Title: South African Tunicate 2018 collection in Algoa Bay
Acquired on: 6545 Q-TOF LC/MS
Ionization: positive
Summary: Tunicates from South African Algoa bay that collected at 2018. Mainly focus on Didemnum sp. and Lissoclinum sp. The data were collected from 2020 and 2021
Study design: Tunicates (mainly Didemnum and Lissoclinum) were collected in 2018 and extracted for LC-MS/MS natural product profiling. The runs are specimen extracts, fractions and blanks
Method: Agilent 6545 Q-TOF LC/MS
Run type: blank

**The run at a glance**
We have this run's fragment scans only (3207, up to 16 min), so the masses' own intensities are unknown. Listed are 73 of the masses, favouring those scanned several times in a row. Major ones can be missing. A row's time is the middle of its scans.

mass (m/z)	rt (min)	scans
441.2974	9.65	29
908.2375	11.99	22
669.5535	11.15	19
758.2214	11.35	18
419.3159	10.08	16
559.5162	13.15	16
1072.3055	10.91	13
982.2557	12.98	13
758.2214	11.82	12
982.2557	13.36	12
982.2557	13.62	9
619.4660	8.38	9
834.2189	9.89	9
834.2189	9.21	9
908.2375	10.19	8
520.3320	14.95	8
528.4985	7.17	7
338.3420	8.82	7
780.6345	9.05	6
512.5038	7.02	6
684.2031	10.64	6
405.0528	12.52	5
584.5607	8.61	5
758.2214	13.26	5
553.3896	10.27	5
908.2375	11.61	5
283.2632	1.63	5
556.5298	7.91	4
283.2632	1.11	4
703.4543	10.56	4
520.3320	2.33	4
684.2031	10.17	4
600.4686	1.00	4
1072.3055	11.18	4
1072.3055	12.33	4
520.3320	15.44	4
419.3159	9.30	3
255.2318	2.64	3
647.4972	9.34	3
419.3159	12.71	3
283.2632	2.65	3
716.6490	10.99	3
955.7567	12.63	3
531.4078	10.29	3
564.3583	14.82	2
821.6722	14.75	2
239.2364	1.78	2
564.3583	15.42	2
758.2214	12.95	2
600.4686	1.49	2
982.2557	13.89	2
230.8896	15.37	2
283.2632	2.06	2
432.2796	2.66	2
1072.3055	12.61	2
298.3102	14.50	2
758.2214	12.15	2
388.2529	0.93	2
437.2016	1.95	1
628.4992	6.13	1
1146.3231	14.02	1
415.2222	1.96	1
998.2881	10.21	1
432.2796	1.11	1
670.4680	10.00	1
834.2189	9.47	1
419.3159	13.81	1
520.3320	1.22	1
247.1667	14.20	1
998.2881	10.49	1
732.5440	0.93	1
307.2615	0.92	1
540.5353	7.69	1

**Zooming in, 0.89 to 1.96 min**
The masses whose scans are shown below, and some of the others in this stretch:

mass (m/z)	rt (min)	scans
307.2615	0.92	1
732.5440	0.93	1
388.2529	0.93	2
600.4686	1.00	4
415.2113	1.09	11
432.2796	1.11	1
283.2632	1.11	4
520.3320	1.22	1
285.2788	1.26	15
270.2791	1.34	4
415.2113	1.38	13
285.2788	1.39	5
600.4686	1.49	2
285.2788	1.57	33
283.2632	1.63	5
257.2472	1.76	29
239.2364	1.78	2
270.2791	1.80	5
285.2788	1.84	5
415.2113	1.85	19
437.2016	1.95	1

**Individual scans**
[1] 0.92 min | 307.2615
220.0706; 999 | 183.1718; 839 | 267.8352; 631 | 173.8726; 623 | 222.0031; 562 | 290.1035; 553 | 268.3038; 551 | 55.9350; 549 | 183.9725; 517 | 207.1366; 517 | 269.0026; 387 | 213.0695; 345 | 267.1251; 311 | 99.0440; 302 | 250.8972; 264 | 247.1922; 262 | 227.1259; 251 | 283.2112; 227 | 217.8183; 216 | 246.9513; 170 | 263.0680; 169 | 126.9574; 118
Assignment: The ion is C18H36NaO2+. This ion alone may not settle the call. Much of the strong signal is not assigned to this ion.

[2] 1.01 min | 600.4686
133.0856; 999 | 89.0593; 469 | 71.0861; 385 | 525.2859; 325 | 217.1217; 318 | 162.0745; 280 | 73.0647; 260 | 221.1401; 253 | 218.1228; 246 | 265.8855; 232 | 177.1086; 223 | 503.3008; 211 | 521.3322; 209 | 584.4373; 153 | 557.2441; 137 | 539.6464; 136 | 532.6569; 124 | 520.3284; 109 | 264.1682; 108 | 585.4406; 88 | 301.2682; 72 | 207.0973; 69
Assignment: The ion is C30H66NO10+. Likely class: Organooxygen compounds.
Peak assignments:
71.0861 C5H11+
73.0647 C4H9O+
89.0593 C4H9O2+
133.0856 C6H13O3+
217.1217 C14H17O2+
221.1401 C13H19NO2+•
584.4373 C29H62NO10+ (CH4 lost)

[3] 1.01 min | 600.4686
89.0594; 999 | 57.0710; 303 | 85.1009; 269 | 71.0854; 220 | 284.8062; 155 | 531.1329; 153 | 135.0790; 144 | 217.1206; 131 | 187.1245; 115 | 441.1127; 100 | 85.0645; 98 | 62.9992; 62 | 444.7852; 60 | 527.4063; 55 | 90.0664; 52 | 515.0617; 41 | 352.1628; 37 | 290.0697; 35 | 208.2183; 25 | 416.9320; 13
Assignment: Polidocanol, CCCCCCCCCCCCOCCOCCOCCOCCOCCOCCOCCOCCOCCO or a close isomer (C30H62O10, [M+NH4]+). Likely class: Organooxygen compounds.
Candidates for C30H62O10 [M+NH4]+, with the chance of each:
Polidocanol, CCCCCCCCCCCCOCCOCCOCCOCCOCCOCCOCCOCCOCCO, p=0.46
CCCCCCCCOCCOCCOCCOCCOCCOCCOCCOCCOCCOCCCC, p=0.09
CCCCCCCCCCCCC(O)COCCOCCOCCOCCOCCOCCOCCOCCO, p=0.03
none of these, p=0.42
Peak assignments:
71.0854 C5H11+
85.0645 C5H9O+
85.1009 C6H13+
89.0594 C4H9O2+

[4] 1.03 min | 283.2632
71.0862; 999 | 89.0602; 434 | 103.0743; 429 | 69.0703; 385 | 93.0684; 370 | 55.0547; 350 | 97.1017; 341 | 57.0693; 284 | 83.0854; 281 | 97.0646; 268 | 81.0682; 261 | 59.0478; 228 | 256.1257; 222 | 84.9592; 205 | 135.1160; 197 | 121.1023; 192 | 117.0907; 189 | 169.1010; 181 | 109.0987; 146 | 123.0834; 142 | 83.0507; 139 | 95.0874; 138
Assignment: The ion is C18H35O2+.
Peak assignments:
55.0547 C4H7+
57.0693 C4H9+
69.0703 C5H9+
71.0862 C5H11+
83.0854 C6H11+
97.0646 C6H9O+ (C12H26O lost)
97.1017 C7H13+ (C11H22O2 lost)
103.0743 C5H11O2+ (C13H24 lost)
117.0907 C6H13O2+ (C12H22 lost)
135.1160 C10H15+

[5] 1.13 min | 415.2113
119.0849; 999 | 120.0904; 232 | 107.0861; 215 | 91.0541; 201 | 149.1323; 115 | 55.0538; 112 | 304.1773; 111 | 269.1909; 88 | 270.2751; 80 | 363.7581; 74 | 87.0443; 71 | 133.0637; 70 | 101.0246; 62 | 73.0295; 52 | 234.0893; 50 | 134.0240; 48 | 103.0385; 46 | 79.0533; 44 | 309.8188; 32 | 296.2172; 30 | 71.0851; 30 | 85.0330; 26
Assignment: The ion is C24H31O6+.
Candidates for C24H30O6 [M+H]+, with the chance of each:
Dimethyldibenzylidene sorbitol, Cc1ccc(C2OC3COC(c4ccc(C)c(C)c4)OC3C(C(O)CO)O2)cc1C, p=0.11
none of these, p=0.89
Peak assignments:
55.0538 C4H7+
79.0533 C6H7+
87.0443 C4H7O2+
91.0541 C7H7+
103.0385 C4H7O3+
107.0861 C8H11+
119.0849 C9H11+
149.1323 C11H17+
269.1909 C19H25O+ (C5H6O5 lost)

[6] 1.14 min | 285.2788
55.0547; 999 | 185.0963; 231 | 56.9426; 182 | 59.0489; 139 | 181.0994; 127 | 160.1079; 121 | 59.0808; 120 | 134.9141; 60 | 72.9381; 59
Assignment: The ion is C18H37O2+.
Peak assignments:
55.0547 C4H7+
59.0489 C3H7O+

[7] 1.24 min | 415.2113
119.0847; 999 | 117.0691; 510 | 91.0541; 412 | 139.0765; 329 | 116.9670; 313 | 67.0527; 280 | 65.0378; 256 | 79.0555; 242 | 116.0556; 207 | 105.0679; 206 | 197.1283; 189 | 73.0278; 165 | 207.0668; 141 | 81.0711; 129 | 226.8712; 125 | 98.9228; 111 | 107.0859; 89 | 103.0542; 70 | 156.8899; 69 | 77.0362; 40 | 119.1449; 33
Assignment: The ion is C24H31O6+.
Candidates for C24H32O7 [M+H-H2O]+, with the chance of each:
Schizandrin, COc1cc2c(c(OC)c1OC)-c1c(cc(OC)c(OC)c1OC)CC(C)(O)C(C)C2, p=0.17
none of these, p=0.83
Peak assignments:
65.0378 C5H5+
73.0278 C3H5O2+
91.0541 C7H7+
103.0542 C8H7+
107.0859 C8H11+
117.0691 C9H9+
119.0847 C9H11+

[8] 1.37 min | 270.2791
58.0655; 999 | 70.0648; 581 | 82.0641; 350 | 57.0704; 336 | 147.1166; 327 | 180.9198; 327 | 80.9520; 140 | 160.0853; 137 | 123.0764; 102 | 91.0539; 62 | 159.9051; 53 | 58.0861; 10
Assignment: The ion is C17H36NO+.
Peak assignments:
57.0704 C4H9+
58.0655 C3H8N+
70.0648 C4H8N+
82.0641 C5H8N+

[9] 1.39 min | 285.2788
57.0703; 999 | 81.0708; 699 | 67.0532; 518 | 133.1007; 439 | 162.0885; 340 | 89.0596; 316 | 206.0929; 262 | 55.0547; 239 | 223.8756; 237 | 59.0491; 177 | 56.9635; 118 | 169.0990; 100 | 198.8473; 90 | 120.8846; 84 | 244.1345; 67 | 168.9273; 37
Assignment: stearic acid, CCCCCCCCCCCCCCCCCC(=O)O or a close isomer (C18H36O2, [M+H]+).
Candidates for C18H36O2 [M+H]+, with the chance of each:
stearic acid, CCCCCCCCCCCCCCCCCC(=O)O, p=0.30
none of these, p=0.70
Peak assignments:
55.0547 C4H7+
57.0703 C4H9+
59.0491 C3H7O+
67.0532 C5H7+
81.0708 C6H9+

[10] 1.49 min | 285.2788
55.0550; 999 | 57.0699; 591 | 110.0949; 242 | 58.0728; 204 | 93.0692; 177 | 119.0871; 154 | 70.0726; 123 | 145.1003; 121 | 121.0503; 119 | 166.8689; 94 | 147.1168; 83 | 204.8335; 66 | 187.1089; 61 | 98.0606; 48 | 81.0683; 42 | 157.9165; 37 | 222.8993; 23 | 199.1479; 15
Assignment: The ion is C18H37O2+.
Candidates for C18H36O2 [M+H]+, with the chance of each:
stearic acid, CCCCCCCCCCCCCCCCCC(=O)O, p=0.30
Hexyl laurate, CCCCCCCCCCCC(=O)OCCCCCC, p=0.07
ethyl hexadecanoate, CCCCCCCCCCCCCCCC(=O)OCC, p=0.05
none of these, p=0.58
Peak assignments:
55.0550 C4H7+
57.0699 C4H9+
93.0692 C7H9+

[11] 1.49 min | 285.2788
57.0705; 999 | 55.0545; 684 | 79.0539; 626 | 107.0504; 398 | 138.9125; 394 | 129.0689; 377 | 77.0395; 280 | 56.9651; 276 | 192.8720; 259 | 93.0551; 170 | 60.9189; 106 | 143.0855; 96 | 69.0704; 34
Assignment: The ion is C18H37O2+.
Peak assignments:
55.0545 C4H7+
57.0705 C4H9+
79.0539 C6H7+

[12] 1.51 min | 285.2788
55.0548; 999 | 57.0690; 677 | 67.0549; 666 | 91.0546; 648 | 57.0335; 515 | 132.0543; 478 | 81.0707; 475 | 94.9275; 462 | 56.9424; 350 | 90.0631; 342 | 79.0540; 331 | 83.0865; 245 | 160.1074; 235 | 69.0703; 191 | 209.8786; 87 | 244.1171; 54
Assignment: The ion is C18H37O2+.
Candidates for C18H36O2 [M+H]+, with the chance of each:
stearic acid, CCCCCCCCCCCCCCCCCC(=O)O, p=0.17
Methyl heptadecanoate, CCCCCCCCCCCCCCCCC(=O)OC, p=0.08
none of these, p=0.75
Peak assignments:
55.0548 C4H7+
57.0335 C3H5O+
57.0690 C4H9+
67.0549 C5H7+
69.0703 C5H9+
79.0540 C6H7+
81.0707 C6H9+

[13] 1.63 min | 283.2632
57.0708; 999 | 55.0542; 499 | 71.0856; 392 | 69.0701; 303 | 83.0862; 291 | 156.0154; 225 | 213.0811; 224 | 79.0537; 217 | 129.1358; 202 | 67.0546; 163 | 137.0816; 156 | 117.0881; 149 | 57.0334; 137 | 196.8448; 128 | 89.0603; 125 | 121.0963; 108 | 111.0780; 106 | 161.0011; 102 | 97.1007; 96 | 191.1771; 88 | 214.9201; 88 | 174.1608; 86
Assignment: The ion is C18H35O2+.
Peak assignments:
55.0542 C4H7+
57.0334 C3H5O+
57.0708 C4H9+
67.0546 C5H7+
69.0701 C5H9+
71.0856 C5H11+
79.0537 C6H7+
83.0862 C6H11+
97.1007 C7H13+ (C11H22O2 lost)

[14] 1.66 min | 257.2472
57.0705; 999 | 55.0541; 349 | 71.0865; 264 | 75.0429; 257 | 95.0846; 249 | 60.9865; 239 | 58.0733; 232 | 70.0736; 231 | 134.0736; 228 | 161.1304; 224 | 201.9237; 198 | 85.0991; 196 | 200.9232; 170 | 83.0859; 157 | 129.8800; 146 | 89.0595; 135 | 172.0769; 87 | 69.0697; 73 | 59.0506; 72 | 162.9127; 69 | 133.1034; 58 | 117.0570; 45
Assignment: The ion is C16H33O2+.
Candidates for C16H32O2 [M+H]+, with the chance of each:
Palmitic acid, CCCCCCCCCCCCCCCC(=O)O, p=0.07
CC(C)CCCCCCCC(C)CCCC(=O)O (in silico), p=0.04
none of these, p=0.89
Peak assignments:
55.0541 C4H7+
57.0705 C4H9+
69.0697 C5H9+ (C11H24O2 lost)
71.0865 C5H11+ (C11H22O2 lost)
83.0859 C6H11+ (C10H22O2 lost)
95.0846 C7H11+

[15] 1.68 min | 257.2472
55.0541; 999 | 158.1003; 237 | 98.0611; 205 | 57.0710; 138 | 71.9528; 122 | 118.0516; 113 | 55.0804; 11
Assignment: The ion is C16H33O2+.
Candidates for C16H32O2 [M+H]+, with the chance of each:
Palmitic acid, CCCCCCCCCCCCCCCC(=O)O, p=0.29
hydroxyhexadecanal, O=CCCCCCCCCCCCCCCCO, p=0.04
none of these, p=0.67
Peak assignments:
55.0541 C4H7+

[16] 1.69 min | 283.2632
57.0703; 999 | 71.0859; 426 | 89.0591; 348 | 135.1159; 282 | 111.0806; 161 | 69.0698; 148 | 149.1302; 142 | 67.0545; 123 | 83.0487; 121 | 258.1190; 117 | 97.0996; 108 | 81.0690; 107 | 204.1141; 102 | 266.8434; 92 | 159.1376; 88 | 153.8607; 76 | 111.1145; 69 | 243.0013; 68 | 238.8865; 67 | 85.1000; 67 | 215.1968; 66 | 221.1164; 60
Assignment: A weak lead: FA 18:1, C18H34O2, [M+H]+.
Peak assignments:
57.0703 C4H9+
67.0545 C5H7+
69.0698 C5H9+
71.0859 C5H11+
81.0690 C6H9+
83.0487 C5H7O+
111.0806 C7H11O+ (C11H24O lost)
135.1159 C10H15+
159.1376 C9H19O2+ (C9H16 lost)

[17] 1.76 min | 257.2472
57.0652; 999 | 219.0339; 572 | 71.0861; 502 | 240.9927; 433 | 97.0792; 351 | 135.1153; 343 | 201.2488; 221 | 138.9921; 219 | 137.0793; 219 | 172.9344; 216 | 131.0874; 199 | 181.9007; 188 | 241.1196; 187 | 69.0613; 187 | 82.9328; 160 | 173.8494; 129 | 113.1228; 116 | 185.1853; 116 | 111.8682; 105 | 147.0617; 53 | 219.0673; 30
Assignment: Tentative composition C16H33O2+. Much of the strong signal is not assigned to this ion.

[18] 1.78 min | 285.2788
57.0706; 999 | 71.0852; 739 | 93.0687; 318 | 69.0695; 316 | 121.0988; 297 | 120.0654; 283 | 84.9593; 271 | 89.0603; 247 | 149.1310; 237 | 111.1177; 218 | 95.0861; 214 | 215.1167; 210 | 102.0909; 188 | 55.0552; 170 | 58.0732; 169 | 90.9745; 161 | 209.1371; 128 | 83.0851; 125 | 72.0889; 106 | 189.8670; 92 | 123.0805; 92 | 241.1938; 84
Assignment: C18H37O2+; most likely C18H36O2 as [M+H]+. No structure assigned.
Candidates for C18H36O2 [M+H]+, with the chance of each:
stearic acid, CCCCCCCCCCCCCCCCCC(=O)O, p=0.32
Palmityl acetate, CCCCCCCCCCCCCCCCOC(C)=O, p=0.03
ethyl hexadecanoate, CCCCCCCCCCCCCCCC(=O)OCC, p=0.03
none of these, p=0.62
Peak assignments:
55.0552 C4H7+
57.0706 C4H9+
69.0695 C5H9+
71.0852 C5H11+
83.0851 C6H11+
95.0861 C7H11+
111.1177 C8H15+ (C10H22O2 lost)

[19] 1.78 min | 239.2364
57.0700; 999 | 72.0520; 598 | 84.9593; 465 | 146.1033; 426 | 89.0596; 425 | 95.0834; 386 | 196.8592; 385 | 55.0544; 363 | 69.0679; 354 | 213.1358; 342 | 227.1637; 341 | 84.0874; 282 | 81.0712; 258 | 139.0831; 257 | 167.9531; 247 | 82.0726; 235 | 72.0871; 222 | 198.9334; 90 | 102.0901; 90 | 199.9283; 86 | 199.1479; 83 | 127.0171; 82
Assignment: Tentative composition C16H31O+. Much of the strong signal is not assigned to this ion.

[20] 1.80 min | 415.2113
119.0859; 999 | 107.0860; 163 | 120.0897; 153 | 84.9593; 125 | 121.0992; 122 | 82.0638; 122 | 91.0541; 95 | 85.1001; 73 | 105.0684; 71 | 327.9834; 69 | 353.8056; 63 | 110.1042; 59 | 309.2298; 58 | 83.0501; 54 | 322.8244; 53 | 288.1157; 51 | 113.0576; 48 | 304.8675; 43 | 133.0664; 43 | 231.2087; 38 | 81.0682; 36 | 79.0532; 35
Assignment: The ion is C24H31O6+.
Candidates, with the chance of each:
Gelomulide O, CC(=O)OC1CC(OC(C)=O)C2(C)C(CCC34OC3C3=C(C)C(=O)OC3CC42)C1(C)C as [M+H-H2O]+, p=0.15
Dimethyldibenzylidene sorbitol, Cc1ccc(C2OC3COC(c4ccc(C)c(C)c4)OC3C(C(O)CO)O2)cc1C as [M+H]+, p=0.04
none of these, p=0.81
Peak assignments:
83.0501 C5H7O+
91.0541 C7H7+
107.0860 C8H11+
119.0859 C9H11+

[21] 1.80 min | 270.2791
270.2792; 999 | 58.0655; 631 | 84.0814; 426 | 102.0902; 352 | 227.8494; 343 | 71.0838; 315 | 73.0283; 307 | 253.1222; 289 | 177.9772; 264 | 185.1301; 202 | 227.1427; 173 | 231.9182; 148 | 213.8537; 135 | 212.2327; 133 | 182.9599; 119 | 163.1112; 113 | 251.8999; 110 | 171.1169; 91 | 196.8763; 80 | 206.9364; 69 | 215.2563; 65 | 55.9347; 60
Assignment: Tentative composition C17H36NO+. Much of the strong signal is not assigned to this ion.

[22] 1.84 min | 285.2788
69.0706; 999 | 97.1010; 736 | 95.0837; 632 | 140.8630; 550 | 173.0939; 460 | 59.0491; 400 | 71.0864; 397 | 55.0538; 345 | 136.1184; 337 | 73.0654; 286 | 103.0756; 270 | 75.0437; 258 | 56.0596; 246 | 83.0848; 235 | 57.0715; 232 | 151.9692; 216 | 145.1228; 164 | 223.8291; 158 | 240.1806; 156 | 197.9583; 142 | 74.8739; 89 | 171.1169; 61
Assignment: The ion is C18H37O2+.
Peak assignments:
55.0538 C4H7+
59.0491 C3H7O+
69.0706 C5H9+
71.0864 C5H11+
73.0654 C4H9O+
75.0437 C3H7O2+
83.0848 C6H11+
97.1010 C7H13+ (C11H24O2 lost)
103.0756 C5H11O2+ (C13H26 lost)
145.1228 C8H17O2+ (C10H20 lost)

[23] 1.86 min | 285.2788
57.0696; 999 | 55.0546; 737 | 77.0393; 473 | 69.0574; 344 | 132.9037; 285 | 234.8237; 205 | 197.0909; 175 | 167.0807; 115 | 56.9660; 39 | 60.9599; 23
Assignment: C18H37O2+; most likely C18H36O2 as [M+H]+. No structure assigned.
Peak assignments:
55.0546 C4H7+
57.0696 C4H9+

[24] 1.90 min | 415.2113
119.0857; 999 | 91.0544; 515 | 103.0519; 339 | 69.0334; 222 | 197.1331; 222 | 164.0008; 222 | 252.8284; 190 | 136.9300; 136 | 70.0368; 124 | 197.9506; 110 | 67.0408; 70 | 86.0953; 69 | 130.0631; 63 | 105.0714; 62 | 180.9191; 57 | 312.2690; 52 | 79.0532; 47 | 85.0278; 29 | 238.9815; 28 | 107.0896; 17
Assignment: The ion is C24H31O6+.
Candidates, with the chance of each:
Schizandrin, COc1cc2c(c(OC)c1OC)-c1c(cc(OC)c(OC)c1OC)CC(C)(O)C(C)C2 as [M+H-H2O]+, p=0.19
CCc1ccc(C2OC3COC(c4ccc(CC)cc4)OC3C(C(O)CO)O2)cc1 as [M+H]+, p=0.09
none of these, p=0.72
Peak assignments:
69.0334 C4H5O+
91.0544 C7H7+
119.0857 C9H11+
197.1331 C15H17+

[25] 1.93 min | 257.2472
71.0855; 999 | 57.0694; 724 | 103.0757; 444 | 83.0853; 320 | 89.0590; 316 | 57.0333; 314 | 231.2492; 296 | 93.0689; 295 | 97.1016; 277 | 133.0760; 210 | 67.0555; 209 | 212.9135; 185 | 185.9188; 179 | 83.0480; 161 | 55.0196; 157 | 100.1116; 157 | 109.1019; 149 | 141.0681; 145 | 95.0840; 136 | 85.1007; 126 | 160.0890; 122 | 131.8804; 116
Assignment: The ion is C16H33O2+. Likely class: Fatty Acyls.
Candidates for C16H32O2 [M+H]+, with the chance of each:
Palmitic acid, CCCCCCCCCCCCCCCC(=O)O, p=0.04
Methyl pentadecanoate, CCCCCCCCCCCCCCC(=O)OC, p=0.03
9,13-dimethyltetradecanoic acid, CC(C)CCCC(C)CCCCCCCC(=O)O, p=0.03
none of these, p=0.90
Peak assignments:
57.0333 C3H5O+
57.0694 C4H9+
71.0855 C5H11+ (C11H22O2 lost)
83.0853 C6H11+ (C10H22O2 lost)
85.1007 C6H13+ (C10H20O2 lost)
93.0689 C7H9+
97.1016 C7H13+ (C9H20O2 lost)
103.0757 C5H11O2+ (C11H22 lost)
109.1019 C8H13+

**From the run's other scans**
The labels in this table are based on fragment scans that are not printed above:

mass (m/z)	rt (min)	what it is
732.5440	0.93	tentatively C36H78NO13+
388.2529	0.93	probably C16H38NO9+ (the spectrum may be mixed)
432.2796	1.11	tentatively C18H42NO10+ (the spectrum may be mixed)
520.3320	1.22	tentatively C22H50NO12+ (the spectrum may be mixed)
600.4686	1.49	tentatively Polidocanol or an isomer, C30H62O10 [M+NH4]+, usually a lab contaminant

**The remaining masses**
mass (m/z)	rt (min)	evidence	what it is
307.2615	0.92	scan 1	probably C18H36NaO2+ (the spectrum may be mixed)
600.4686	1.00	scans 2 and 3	Polidocanol or an isomer, C30H62O10 [M+NH4]+, usually a lab contaminant
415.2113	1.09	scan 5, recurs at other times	C24H31O6+ (perhaps background, or a peak's tail)
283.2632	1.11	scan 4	C18H35O2+
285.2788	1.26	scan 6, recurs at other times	C18H37O2+ (perhaps background, or a peak's tail)
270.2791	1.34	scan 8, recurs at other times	C17H36NO+ (perhaps background, or a peak's tail)
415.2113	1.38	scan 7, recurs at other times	C24H31O6+ (perhaps background, or a peak's tail)
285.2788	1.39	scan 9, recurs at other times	stearic acid or an isomer, C18H36O2 [M+H]+ (perhaps background, or a peak's tail)
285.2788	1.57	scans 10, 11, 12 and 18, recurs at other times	probably C18H36O2 [M+H]+ (perhaps background, or a peak's tail)
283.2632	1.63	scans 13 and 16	tentatively FA 18:1, C18H34O2 [M+H]+
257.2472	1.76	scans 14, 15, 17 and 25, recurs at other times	C16H33O2+ (perhaps background, or a peak's tail)
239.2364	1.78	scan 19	tentatively C16H31O+ (the spectrum may be mixed)
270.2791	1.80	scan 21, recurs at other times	tentatively C17H36NO+ (the spectrum may be mixed) (perhaps background, or a peak's tail)
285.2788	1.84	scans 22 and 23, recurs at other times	probably C18H36O2 [M+H]+ (perhaps background, or a peak's tail)
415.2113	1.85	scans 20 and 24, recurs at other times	C24H31O6+ (perhaps background, or a peak's tail)
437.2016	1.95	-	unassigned